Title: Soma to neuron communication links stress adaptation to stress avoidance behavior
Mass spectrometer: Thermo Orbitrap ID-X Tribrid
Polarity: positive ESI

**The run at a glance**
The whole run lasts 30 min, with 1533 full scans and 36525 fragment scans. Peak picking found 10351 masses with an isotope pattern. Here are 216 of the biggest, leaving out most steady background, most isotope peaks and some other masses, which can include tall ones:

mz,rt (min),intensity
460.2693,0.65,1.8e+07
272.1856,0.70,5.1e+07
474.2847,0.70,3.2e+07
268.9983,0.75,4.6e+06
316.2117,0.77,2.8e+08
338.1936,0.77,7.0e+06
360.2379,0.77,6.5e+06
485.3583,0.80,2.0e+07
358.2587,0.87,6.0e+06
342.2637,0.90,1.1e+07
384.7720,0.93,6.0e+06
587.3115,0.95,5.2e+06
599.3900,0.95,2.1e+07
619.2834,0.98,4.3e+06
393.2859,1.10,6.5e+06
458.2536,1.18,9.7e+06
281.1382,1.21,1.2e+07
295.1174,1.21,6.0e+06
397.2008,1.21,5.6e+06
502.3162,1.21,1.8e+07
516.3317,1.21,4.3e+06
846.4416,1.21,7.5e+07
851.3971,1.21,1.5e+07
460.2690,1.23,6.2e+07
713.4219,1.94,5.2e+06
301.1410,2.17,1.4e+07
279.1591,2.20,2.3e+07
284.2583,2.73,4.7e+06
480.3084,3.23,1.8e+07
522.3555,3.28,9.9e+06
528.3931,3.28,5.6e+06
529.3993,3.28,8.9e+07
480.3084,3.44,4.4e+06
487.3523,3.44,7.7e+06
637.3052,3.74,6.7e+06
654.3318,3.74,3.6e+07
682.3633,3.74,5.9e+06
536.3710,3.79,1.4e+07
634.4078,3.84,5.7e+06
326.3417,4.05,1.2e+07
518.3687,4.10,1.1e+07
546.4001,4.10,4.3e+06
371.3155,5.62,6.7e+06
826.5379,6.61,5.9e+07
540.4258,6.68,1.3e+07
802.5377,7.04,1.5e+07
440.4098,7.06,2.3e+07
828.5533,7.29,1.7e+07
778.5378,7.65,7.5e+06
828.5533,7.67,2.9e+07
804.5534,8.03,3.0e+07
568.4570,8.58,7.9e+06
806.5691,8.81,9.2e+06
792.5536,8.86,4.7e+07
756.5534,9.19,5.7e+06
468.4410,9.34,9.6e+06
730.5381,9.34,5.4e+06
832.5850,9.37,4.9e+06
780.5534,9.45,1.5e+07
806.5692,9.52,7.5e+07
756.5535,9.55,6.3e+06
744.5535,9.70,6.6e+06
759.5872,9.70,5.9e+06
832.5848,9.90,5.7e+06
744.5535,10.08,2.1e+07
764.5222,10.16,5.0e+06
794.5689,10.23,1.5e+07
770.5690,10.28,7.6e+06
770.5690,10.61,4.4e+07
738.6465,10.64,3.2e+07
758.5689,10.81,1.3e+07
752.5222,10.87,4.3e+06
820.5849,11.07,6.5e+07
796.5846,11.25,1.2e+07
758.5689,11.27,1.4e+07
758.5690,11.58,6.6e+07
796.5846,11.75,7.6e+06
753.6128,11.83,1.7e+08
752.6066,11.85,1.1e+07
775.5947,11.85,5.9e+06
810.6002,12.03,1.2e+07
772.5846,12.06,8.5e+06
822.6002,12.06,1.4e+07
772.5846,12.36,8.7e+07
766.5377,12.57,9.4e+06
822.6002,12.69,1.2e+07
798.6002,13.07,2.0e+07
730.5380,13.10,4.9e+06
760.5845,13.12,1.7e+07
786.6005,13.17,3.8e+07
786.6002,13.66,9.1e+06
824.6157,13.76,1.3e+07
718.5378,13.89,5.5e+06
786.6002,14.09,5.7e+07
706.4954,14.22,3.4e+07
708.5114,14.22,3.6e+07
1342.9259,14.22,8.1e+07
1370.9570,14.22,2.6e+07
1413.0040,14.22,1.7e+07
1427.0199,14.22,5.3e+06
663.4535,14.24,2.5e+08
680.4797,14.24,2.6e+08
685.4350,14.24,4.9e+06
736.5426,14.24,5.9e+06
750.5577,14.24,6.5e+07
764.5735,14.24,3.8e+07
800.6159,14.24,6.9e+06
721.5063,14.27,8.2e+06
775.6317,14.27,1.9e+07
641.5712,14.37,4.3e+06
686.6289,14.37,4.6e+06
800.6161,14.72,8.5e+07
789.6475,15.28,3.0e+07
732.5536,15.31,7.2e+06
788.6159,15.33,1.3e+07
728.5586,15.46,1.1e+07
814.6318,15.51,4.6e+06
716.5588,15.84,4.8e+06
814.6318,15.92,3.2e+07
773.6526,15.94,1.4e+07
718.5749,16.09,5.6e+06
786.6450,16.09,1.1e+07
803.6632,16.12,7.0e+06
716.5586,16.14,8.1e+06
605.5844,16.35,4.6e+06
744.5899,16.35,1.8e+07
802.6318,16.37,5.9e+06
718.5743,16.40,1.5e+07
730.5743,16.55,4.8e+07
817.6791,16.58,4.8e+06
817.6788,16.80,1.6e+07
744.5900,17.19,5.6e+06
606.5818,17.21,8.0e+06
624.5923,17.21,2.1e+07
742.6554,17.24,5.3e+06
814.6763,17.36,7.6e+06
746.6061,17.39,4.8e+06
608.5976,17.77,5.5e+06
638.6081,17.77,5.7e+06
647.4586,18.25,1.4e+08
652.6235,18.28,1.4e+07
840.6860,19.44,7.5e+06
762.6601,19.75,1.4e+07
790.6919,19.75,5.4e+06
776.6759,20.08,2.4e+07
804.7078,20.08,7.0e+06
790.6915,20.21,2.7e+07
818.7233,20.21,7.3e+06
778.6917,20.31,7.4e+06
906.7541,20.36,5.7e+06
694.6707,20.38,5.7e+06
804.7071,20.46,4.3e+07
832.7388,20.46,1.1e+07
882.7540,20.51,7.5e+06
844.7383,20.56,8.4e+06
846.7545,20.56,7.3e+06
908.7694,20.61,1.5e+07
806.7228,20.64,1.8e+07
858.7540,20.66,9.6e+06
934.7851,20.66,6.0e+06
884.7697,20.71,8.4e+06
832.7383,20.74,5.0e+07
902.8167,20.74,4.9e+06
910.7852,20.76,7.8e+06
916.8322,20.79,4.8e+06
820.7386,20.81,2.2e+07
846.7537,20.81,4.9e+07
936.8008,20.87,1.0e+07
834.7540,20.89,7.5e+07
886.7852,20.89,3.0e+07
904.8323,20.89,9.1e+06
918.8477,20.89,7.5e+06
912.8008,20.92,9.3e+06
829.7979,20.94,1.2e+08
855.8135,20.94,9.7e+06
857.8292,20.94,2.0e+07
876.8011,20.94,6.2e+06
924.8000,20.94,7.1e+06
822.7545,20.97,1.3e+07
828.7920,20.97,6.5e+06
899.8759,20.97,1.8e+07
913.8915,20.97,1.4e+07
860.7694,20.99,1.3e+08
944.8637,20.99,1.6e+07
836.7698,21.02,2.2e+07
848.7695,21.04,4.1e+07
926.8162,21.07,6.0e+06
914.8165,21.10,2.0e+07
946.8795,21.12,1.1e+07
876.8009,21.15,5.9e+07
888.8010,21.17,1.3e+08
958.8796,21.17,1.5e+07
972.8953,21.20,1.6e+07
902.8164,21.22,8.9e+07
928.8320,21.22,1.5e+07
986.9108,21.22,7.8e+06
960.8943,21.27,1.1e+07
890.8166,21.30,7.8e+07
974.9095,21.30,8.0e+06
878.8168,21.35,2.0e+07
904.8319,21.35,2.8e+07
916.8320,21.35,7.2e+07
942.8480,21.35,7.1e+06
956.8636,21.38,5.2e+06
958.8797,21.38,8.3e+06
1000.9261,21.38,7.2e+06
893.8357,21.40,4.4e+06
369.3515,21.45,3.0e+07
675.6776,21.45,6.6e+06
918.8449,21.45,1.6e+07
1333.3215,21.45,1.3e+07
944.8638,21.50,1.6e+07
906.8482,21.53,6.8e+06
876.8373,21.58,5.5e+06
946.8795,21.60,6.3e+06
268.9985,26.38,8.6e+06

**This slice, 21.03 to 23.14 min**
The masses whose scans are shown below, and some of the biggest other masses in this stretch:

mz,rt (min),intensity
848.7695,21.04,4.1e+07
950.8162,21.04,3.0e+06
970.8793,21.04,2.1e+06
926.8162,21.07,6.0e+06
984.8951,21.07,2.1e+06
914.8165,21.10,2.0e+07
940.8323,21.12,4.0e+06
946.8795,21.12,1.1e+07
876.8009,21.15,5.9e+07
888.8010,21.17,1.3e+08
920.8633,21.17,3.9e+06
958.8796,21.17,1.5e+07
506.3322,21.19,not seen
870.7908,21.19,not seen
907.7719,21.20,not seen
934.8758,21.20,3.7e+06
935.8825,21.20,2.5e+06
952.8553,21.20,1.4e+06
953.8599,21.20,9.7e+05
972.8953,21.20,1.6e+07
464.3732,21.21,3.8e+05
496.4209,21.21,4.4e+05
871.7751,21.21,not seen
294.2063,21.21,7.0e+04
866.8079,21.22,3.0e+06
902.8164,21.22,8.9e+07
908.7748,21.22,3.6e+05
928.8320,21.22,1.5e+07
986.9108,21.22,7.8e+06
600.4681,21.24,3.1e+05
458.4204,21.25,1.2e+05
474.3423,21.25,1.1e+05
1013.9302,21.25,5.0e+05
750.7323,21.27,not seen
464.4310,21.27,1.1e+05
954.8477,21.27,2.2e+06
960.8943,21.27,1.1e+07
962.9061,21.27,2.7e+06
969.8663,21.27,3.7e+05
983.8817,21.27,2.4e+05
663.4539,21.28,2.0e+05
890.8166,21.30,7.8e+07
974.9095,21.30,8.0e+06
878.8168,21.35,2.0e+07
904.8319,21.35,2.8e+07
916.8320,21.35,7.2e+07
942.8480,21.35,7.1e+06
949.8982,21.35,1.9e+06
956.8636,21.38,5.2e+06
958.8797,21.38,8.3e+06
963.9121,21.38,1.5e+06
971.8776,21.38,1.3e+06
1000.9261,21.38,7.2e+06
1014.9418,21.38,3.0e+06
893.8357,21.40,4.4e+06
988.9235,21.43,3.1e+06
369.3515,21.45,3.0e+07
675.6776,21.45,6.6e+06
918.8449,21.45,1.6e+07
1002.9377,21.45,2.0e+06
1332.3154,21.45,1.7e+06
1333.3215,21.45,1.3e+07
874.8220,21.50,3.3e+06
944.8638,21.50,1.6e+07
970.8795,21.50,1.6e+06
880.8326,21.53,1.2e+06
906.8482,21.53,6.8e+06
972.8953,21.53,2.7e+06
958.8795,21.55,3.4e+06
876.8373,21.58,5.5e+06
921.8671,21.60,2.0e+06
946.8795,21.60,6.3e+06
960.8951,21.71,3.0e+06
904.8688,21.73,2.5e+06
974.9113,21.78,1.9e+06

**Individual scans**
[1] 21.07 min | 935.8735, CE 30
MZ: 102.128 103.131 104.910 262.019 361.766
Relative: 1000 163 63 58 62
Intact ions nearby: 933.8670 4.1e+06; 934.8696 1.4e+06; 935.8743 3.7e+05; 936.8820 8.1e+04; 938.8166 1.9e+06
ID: The ion is C58H115N2O6+. Another ion of the same compound would help confirm this. (p = 0.94).
Peaks:
  102.128 = C6H16N+

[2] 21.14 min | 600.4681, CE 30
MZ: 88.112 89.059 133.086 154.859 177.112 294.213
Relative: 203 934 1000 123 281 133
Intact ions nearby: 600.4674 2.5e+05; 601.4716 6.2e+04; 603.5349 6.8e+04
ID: The ion is C30H66NO10+. (p = 0.99).
Peaks:
  89.059 = C4H9O2+
  133.086 = C6H13O3+
  177.112 = C8H17O4+

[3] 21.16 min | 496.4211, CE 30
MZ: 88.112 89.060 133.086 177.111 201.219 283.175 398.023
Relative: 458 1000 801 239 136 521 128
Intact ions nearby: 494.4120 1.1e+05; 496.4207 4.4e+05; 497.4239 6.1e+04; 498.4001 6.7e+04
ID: The ion is C26H58NO7+. (p = 0.92).
Peaks:
  283.175 = C12H27O7+

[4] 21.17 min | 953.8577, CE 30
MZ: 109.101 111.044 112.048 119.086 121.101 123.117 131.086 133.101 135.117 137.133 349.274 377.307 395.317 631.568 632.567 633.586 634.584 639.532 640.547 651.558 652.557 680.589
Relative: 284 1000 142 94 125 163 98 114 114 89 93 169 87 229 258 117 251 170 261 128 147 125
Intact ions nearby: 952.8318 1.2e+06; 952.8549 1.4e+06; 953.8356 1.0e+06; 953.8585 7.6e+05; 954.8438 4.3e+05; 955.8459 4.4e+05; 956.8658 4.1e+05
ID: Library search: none. No formula scored well. Small ions: 133.101 C10H13+, 123.117 C9H15+, 121.101 C9H13+, 119.086 C9H11+, 111.044 C6H7O2+, 109.101 C8H13+. The spectrum may be mixed.

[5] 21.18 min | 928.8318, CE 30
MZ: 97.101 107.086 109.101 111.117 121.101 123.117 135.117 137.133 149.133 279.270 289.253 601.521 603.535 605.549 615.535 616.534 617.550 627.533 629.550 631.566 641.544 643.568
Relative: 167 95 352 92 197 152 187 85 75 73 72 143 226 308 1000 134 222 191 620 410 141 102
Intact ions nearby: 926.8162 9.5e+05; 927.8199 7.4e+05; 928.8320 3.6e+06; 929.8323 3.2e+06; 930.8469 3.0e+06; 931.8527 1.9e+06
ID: Lipid: TG 56:4 (C59H106O6, [M+NH4]+).
Peaks:
  97.101 = C7H13+
  107.086 = C8H11+
  109.101 = C8H13+
  111.117 = C8H15+
  121.101 = C9H13+
  123.117 = C9H15+
  135.117 = C10H15+
  137.133 = C10H17+
  149.133 = C11H17+
  603.535 = C39H71O4+
  605.549 = C39H73O4+
  615.535 = C40H71O4+
  617.550 = C40H73O4+
  627.533 = C41H71O4+
  629.550 = C41H73O4+
  631.566 = C41H75O4+

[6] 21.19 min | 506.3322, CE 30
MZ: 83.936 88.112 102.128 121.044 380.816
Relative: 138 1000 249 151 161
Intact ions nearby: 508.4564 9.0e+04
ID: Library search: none. Tentative formulas, best first: C25H48NO9+, score 0.47. Small ions: 102.128 C6H16N+, 88.112 C5H14N+.

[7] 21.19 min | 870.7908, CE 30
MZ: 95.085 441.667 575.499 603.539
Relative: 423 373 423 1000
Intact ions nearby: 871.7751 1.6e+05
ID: Tentative composition C56H104NO5+.

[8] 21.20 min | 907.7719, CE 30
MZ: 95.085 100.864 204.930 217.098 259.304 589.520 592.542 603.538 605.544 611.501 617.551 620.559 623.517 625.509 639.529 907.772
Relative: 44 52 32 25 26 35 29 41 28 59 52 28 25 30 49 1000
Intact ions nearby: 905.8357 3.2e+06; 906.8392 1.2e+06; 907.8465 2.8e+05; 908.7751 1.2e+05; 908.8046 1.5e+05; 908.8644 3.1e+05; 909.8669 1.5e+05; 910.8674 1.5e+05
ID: Tentative composition C57H104NaO6+.

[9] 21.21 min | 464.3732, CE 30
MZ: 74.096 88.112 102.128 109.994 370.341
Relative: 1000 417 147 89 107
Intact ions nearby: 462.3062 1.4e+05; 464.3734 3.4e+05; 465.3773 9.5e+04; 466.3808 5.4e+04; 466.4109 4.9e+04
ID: The ion is C28H50NO4+. (p = 0.98).
Peaks:
  74.096 = C4H12N+
  88.112 = C5H14N+
  102.128 = C6H16N+

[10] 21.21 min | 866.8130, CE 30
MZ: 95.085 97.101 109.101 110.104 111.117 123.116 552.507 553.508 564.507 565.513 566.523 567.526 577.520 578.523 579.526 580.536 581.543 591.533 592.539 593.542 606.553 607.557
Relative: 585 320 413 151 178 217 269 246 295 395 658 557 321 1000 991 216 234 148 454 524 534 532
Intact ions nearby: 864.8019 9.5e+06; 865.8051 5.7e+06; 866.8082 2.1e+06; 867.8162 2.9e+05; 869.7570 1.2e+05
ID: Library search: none. No formula scored well. Small ions: 123.116 C9H15+, 111.117 C8H15+, 109.101 C8H13+, 97.101 C7H13+, 95.085 C7H11+.

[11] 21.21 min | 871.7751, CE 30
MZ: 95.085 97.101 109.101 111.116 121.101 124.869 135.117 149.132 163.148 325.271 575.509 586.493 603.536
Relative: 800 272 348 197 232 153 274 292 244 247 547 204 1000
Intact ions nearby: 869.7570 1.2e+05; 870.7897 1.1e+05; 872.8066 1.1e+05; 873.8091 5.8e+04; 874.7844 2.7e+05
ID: The ion is C56H103O6+. (p = 0.97).
Peaks:
  95.085 = C7H11+
  97.101 = C7H13+
  109.101 = C8H13+
  111.116 = C8H15+
  121.101 = C9H13+
  135.117 = C10H15+
  149.132 = C11H17+
  163.148 = C12H19+
  586.493 = C38H66O4+•

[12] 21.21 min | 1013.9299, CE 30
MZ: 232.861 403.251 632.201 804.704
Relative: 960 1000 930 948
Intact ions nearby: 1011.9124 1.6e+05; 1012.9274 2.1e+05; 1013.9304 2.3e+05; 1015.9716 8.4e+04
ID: Tentative composition C65H122NO6+. The selected precursor is its M+1 isotope peak.

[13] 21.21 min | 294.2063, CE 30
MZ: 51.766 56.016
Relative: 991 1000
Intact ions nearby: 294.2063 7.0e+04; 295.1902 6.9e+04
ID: Tentative composition C17H28NO3+. A better scan would help confirm this. Some main peaks are unassigned, so the spectrum may be mixed.

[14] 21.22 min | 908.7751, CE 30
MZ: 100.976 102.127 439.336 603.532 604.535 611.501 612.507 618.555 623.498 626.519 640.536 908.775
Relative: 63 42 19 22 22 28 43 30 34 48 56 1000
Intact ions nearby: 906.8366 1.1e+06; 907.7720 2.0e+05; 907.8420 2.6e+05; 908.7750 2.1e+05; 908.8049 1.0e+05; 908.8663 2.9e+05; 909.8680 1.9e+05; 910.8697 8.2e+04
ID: The ion is C57H104NaO6+. The selected precursor is its M+1 isotope peak. The spectrum may be mixed.

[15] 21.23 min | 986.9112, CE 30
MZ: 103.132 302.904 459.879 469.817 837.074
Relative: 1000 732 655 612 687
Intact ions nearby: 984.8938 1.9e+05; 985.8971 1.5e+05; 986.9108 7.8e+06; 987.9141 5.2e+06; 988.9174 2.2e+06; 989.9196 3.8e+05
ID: Tentative composition C63H120NO6+. Some main peaks are unassigned, so the spectrum may be mixed.

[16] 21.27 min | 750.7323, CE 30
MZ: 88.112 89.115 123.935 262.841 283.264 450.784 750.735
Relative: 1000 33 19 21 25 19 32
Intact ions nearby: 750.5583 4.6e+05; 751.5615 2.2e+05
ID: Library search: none. Tentative formulas, best first: C48H96NO4+, score 0.24. Small ions: 88.112 C5H14N+.

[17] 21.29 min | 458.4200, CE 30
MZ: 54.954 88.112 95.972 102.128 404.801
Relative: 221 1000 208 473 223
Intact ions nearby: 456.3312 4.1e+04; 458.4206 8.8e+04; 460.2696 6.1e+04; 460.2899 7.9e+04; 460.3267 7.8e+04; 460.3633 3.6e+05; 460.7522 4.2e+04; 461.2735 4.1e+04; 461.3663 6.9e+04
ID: Tentative composition C27H56NO4+. (p = 0.87).
Peaks:
  88.112 = C5H14N+
  102.128 = C6H16N+

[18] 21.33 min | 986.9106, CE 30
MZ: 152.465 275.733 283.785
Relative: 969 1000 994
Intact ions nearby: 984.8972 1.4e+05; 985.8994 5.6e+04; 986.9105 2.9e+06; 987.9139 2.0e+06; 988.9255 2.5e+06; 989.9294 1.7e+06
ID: Tentative composition C63H120NO6+. A better scan would help confirm this.

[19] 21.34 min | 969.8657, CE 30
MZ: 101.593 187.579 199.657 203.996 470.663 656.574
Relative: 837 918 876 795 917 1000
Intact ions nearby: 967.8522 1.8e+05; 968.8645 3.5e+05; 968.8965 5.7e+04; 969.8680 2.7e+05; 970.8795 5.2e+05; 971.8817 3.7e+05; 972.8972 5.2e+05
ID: Tentative composition C62H114NO6+. The selected precursor is its M+1 isotope peak.

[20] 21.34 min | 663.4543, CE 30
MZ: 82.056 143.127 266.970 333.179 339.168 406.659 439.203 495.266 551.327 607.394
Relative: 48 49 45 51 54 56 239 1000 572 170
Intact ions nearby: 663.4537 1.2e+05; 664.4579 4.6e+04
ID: [M+H]+ of C42H63O4P, probably Tris(2,4-di-tert-butylphenyl)phosphate, CC(C)(C)c1ccc(OP(=O)(Oc2ccc(C(C)(C)C)cc2C(C)(C)C)Oc2ccc(C(C)(C)C)cc2C(C)(C)C)c(C(C)(C)C)c1. (p = 0.79).
Peaks:
  439.203 = C26H32O4P+
  495.266 = C30H40O4P+
  551.327 = C34H48O4P+
Candidates for C42H63O4P [M+H]+, with the chance of each:
  Tris(2,4-di-tert-butylphenyl)phosphate, CC(C)(C)c1ccc(OP(=O)(Oc2ccc(C(C)(C)C)cc2C(C)(C)C)Oc2ccc(C(C)(C)C)cc2C(C)(C)C)c(C(C)(C)C)c1, p=0.79
  tris(3,5-ditert-butylphenyl) phosphate, CC(C)(C)c1cc(OP(=O)(Oc2cc(C(C)(C)C)cc(C(C)(C)C)c2)Oc2cc(C(C)(C)C)cc(C(C)(C)C)c2)cc(C(C)(C)C)c1, p=0.04
  something else, p=0.17

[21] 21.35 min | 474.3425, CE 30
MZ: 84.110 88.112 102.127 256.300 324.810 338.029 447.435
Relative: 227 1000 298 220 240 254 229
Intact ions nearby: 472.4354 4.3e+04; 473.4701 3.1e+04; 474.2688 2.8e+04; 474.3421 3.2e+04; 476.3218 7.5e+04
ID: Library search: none. Tentative formulas, best first: C25H48NO7+, score 0.33. Small ions: 102.127 C6H16N+, 88.112 C5H14N+.

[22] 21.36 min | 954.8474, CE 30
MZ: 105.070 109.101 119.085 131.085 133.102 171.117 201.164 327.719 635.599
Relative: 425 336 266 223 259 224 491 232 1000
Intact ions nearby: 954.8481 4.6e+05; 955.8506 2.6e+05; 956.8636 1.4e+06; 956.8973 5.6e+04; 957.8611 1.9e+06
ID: The ion is C61H112NO6+. (p = 0.96). Likely class: Glycerolipids.
Peaks:
  105.070 = C8H9+
  109.101 = C8H13+
  119.085 = C9H11+
  131.085 = C10H11+
  133.102 = C10H13+
  171.117 = C13H15+
  201.164 = C15H21+
  635.599 = C44H77NO+•

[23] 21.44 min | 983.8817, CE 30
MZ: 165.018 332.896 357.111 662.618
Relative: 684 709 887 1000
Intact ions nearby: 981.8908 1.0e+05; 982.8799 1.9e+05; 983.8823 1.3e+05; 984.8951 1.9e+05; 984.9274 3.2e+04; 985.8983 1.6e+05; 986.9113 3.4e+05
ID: Tentative composition C63H116NO6+.

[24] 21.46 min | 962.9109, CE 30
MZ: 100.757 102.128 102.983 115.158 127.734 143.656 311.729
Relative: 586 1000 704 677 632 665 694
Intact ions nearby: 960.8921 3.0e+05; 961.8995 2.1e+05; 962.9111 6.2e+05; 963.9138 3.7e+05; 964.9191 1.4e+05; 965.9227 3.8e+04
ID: Tentative composition C61H120NO6+. Some main peaks are unassigned, so the spectrum may be mixed.

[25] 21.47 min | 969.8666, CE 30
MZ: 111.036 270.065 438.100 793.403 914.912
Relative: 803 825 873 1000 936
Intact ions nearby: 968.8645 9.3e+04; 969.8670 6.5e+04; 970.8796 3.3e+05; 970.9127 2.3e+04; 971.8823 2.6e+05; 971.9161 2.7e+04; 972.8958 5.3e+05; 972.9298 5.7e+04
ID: Tentative composition C62H114NO6+. The selected precursor is its M+1 isotope peak.

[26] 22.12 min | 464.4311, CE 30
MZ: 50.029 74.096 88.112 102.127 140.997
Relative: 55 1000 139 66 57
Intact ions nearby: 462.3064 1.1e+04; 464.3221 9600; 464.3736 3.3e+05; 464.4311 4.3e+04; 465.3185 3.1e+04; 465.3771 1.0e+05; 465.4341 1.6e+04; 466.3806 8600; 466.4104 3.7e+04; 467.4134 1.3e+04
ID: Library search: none. No formula scored well. Small ions: 102.127 C6H16N+, 88.112 C5H14N+, 74.096 C4H12N+. The spectrum may be mixed.

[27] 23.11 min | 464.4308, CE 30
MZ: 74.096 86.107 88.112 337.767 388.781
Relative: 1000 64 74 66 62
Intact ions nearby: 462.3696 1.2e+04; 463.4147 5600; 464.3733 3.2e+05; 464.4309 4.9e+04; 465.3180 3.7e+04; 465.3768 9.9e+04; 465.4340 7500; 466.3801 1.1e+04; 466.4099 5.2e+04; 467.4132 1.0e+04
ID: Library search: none. No formula scored well. Small ions: 88.112 C5H14N+, 74.096 C4H12N+. The spectrum may be mixed.

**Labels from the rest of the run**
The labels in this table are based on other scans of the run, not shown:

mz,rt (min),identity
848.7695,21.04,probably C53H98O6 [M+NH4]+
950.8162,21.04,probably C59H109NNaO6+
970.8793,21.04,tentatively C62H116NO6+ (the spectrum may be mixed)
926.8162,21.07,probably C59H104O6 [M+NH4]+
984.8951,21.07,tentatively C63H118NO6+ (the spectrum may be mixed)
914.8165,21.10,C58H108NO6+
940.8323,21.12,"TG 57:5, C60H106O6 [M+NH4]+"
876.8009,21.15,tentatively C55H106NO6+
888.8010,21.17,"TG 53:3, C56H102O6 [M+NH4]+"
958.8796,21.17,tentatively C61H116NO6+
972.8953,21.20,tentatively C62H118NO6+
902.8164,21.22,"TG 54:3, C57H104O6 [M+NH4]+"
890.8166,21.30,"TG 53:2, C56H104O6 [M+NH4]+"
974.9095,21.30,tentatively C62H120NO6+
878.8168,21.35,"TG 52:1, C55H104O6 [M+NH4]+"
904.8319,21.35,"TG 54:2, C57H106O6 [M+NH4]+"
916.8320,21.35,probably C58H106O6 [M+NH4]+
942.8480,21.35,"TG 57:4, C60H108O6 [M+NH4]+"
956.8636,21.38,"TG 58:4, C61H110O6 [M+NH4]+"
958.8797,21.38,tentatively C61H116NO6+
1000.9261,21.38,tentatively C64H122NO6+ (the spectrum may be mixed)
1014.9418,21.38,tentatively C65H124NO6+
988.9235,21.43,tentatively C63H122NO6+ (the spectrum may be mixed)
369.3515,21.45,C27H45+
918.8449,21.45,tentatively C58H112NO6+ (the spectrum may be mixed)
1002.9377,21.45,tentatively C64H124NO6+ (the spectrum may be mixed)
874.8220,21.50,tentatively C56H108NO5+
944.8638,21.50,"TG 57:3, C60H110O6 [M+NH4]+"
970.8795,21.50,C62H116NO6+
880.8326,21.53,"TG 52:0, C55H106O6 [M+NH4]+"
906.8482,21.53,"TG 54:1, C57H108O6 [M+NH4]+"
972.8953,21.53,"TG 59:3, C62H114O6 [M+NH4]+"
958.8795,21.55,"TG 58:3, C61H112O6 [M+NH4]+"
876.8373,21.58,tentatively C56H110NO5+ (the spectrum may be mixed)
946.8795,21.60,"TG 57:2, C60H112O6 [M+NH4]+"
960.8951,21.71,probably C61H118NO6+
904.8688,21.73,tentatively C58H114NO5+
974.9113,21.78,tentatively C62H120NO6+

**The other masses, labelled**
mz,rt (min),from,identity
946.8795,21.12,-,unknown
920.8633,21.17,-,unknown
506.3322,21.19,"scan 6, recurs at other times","unknown (perhaps background, or a peak's tail)"
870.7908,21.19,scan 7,"tentatively C56H104NO5+ (not in the survey scan, so doubtful)"
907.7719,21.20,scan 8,"tentatively C57H104NaO6+ (not in the survey scan, so doubtful)"
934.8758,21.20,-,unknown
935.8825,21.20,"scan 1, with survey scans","probably an isotope peak of 934.8758, and not the ion that its scan alone suggests"
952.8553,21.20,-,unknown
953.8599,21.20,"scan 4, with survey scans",probably an isotope peak of 952.8553
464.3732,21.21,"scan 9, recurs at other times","C28H50NO4+ (perhaps background, or a peak's tail)"
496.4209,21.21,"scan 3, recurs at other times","C26H58NO7+ (perhaps background, or a peak's tail)"
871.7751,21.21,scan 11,"C56H103O6+ (not in the survey scan, so doubtful)"
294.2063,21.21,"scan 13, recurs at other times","tentatively C17H28NO3+ (the spectrum may be mixed) (perhaps background, or a peak's tail)"
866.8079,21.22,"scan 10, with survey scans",probably an isotope peak of 864.8010
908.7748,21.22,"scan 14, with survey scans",probably an isotope peak of 907.7713
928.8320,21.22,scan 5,"TG 56:4, C59H106O6 [M+NH4]+"
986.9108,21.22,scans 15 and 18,tentatively C63H120NO6+ (the spectrum may be mixed)
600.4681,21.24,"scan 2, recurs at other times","C30H66NO10+ (perhaps background, or a peak's tail)"
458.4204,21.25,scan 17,tentatively C27H56NO4+
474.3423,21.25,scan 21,unknown
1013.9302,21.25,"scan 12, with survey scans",probably an isotope peak of 1012.9265
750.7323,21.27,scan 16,unknown
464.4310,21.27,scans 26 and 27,unknown
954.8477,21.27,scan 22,C61H112NO6+
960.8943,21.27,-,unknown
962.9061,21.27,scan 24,tentatively C61H120NO6+ (the spectrum may be mixed)
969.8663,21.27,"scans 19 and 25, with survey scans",probably an isotope peak of 968.8640
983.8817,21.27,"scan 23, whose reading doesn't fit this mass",unknown
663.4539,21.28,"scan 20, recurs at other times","likely Tris(2,4-di-tert-butylphenyl)phosphate, C42H63O4P [M+H]+, usually a lab contaminant (perhaps background, or a peak's tail)"
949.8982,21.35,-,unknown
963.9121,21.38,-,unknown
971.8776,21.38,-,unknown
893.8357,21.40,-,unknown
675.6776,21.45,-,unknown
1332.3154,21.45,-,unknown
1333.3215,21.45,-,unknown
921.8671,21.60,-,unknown